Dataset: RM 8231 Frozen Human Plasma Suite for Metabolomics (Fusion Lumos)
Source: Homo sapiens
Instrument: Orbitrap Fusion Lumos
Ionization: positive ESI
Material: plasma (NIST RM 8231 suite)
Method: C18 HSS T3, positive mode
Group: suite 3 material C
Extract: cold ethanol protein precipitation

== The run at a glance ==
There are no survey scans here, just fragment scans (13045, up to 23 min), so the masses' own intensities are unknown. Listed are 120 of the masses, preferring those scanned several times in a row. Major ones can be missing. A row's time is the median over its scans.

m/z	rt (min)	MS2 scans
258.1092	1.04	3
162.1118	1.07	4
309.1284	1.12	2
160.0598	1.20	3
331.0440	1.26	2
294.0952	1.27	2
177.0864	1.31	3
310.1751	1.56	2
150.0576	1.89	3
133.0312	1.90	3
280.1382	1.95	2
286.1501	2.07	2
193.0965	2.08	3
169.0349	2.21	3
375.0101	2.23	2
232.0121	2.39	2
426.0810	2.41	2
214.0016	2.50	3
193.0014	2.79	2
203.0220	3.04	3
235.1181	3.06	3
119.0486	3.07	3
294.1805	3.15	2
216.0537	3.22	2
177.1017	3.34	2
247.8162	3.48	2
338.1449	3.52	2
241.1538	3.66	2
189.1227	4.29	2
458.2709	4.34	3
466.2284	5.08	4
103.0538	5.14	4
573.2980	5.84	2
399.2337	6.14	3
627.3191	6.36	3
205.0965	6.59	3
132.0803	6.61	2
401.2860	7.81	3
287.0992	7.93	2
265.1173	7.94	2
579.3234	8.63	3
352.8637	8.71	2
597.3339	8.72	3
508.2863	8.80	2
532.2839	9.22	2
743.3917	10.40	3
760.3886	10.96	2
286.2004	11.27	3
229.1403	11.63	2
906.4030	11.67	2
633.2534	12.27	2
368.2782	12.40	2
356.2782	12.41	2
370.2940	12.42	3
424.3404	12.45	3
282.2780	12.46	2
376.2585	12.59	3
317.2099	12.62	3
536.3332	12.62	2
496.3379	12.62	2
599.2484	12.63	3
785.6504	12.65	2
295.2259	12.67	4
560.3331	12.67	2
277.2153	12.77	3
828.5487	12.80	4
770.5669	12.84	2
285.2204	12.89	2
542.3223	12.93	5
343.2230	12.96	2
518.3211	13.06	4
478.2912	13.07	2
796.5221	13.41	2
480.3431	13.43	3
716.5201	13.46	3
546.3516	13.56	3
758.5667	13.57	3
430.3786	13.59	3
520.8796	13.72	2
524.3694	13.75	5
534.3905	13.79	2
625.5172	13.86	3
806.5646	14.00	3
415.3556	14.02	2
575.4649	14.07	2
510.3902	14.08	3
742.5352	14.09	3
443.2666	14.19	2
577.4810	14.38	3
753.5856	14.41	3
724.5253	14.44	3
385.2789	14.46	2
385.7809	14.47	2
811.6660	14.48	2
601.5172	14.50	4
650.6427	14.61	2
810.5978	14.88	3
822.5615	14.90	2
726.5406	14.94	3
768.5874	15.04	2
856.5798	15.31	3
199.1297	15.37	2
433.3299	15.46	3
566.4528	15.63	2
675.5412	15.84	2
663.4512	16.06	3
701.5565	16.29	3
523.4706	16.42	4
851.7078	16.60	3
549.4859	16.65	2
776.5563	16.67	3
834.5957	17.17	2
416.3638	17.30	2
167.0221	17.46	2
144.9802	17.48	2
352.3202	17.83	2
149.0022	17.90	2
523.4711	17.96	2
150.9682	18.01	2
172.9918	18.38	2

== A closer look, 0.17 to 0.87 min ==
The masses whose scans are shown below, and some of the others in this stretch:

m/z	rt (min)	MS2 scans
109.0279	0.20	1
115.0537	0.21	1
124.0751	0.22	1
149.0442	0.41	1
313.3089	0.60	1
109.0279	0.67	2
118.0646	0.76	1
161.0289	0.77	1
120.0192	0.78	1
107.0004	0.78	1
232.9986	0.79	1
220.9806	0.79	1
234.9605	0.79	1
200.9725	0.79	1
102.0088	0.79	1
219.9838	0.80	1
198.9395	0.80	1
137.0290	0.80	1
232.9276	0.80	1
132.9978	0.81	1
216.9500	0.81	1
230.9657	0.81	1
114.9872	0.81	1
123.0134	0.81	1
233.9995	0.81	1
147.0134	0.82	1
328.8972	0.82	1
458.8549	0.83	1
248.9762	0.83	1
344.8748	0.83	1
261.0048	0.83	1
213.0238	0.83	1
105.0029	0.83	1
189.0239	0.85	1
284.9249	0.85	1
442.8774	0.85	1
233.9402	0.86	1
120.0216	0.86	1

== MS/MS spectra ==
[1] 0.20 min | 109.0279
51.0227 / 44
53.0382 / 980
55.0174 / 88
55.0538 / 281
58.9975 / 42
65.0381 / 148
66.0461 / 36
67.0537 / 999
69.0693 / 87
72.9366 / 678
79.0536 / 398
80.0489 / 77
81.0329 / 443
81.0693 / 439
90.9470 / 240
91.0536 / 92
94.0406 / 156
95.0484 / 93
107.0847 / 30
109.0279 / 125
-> Tentative composition C6H5O2+. Some main peaks are unassigned, so the spectrum may be mixed.

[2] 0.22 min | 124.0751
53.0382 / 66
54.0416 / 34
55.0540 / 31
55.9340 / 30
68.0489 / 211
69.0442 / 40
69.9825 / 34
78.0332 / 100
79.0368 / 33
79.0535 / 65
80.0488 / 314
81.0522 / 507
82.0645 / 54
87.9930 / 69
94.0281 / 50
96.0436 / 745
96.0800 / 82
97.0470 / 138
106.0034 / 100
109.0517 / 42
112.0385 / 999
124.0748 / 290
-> Ion C7H10NO+, likely [M+H]+ of C7H9NO; structure open.

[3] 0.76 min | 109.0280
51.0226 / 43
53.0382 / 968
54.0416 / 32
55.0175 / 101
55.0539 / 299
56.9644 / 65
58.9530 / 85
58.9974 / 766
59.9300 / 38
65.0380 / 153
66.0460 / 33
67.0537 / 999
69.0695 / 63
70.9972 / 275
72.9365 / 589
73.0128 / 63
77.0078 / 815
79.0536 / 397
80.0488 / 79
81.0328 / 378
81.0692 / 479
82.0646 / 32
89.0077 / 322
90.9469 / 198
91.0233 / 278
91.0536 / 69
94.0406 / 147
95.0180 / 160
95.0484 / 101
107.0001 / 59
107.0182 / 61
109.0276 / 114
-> Tentative composition C6H5O2+. Some main peaks are unassigned, so the spectrum may be mixed.

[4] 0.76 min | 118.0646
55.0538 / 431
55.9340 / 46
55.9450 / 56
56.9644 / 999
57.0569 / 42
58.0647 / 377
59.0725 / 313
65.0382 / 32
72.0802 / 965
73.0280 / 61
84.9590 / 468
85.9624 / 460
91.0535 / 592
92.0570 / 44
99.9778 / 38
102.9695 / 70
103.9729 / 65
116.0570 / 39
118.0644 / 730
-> Tentative composition C8H8N+. May be an in-source fragment. Some main peaks are unassigned, so the spectrum may be mixed.

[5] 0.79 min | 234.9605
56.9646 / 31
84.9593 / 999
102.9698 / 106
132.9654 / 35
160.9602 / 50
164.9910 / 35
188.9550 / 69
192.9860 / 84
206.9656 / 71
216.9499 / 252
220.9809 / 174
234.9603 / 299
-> Reads as inorganic or metal-containing ion.

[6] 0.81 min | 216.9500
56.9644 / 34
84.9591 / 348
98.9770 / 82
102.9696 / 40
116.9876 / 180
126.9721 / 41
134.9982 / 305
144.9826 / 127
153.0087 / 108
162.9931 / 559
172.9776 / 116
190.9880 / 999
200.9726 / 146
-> Reads as inorganic or metal-containing ion. This scan alone may not settle the call.

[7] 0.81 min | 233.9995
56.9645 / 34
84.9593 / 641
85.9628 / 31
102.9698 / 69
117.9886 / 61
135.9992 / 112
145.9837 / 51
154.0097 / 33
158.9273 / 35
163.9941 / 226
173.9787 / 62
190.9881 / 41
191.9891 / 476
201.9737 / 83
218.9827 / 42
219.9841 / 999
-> Reads as inorganic or metal-containing ion.

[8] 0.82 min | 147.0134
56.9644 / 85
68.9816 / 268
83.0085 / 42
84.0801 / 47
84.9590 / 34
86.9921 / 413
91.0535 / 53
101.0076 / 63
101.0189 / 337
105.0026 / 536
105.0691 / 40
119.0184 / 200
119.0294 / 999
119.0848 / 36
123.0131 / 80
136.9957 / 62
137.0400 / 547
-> Likely magnesium adduct ion: MgC3H7O5+.

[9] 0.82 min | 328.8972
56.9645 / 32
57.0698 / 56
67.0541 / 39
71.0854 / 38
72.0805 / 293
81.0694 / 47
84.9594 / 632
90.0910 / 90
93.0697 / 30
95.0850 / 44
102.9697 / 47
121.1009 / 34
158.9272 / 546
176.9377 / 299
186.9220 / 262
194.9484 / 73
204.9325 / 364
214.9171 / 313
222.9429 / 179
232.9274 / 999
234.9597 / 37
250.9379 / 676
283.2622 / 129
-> Reads as inorganic or metal-containing ion.

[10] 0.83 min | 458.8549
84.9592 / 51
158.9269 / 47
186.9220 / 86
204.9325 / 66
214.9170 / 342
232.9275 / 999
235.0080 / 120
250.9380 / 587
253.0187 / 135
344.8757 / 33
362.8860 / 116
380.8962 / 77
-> Reads as inorganic or metal-containing ion.

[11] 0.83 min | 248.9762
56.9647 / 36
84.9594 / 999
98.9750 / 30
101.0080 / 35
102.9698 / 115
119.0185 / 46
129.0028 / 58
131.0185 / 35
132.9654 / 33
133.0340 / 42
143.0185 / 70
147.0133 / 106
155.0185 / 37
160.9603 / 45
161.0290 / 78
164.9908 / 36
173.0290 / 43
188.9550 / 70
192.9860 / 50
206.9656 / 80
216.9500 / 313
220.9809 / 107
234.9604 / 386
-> Reads as inorganic or metal-containing ion.

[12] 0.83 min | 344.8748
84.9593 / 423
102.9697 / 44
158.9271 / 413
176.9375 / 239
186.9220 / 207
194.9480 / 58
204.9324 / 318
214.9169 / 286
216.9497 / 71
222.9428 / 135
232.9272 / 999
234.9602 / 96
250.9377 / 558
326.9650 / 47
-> Reads as inorganic or metal-containing ion.

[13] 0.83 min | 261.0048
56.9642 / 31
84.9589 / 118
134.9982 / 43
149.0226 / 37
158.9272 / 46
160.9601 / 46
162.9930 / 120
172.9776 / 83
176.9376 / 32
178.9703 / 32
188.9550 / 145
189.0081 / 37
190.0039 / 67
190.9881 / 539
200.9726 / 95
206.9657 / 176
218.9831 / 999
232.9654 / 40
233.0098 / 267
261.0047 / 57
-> Reads as inorganic or metal-containing ion.

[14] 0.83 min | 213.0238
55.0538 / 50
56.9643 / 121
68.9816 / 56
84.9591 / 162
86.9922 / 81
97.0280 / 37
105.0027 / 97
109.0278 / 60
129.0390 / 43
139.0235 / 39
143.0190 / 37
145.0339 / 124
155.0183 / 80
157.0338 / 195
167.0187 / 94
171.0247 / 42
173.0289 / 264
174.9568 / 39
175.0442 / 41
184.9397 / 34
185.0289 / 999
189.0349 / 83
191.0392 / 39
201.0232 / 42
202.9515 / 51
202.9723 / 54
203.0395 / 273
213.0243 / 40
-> Losses from the precursor: CO to 185.0289. Tentative formulas, best first: C6H13O4S2+ 0.11.

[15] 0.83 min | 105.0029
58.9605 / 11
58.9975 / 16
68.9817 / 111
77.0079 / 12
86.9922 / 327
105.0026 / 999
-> Likely magnesium adduct ion: MgCH5O4+.

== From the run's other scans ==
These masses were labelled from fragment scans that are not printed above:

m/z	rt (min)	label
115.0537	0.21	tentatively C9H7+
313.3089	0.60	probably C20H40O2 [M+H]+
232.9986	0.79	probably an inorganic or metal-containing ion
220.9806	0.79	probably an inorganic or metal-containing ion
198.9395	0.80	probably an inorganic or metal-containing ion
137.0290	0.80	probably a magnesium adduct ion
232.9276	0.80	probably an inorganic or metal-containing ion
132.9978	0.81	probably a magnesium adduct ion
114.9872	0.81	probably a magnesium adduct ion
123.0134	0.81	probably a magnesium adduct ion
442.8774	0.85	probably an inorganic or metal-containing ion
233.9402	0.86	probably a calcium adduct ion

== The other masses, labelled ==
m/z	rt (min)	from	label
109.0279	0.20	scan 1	tentatively C6H5O2+ (the spectrum may be mixed)
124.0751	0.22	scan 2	probably C7H9NO [M+H]+
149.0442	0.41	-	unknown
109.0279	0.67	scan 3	tentatively C6H5O2+ (the spectrum may be mixed)
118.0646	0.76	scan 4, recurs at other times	tentatively C8H8N+ (the spectrum may be mixed) (perhaps background, or a peak's tail)
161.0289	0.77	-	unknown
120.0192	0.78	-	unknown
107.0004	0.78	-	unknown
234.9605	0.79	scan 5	probably an inorganic or metal-containing ion
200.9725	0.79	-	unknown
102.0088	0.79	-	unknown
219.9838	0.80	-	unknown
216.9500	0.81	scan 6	probably an inorganic or metal-containing ion
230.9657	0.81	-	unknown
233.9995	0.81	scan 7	probably an inorganic or metal-containing ion
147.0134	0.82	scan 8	probably a magnesium adduct ion
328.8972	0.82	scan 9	probably an inorganic or metal-containing ion
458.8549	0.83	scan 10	probably an inorganic or metal-containing ion
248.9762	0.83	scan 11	probably an inorganic or metal-containing ion
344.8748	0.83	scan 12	probably an inorganic or metal-containing ion
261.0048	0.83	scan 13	probably an inorganic or metal-containing ion
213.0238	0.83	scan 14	unknown
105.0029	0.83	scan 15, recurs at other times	probably a magnesium adduct ion (perhaps background, or a peak's tail)
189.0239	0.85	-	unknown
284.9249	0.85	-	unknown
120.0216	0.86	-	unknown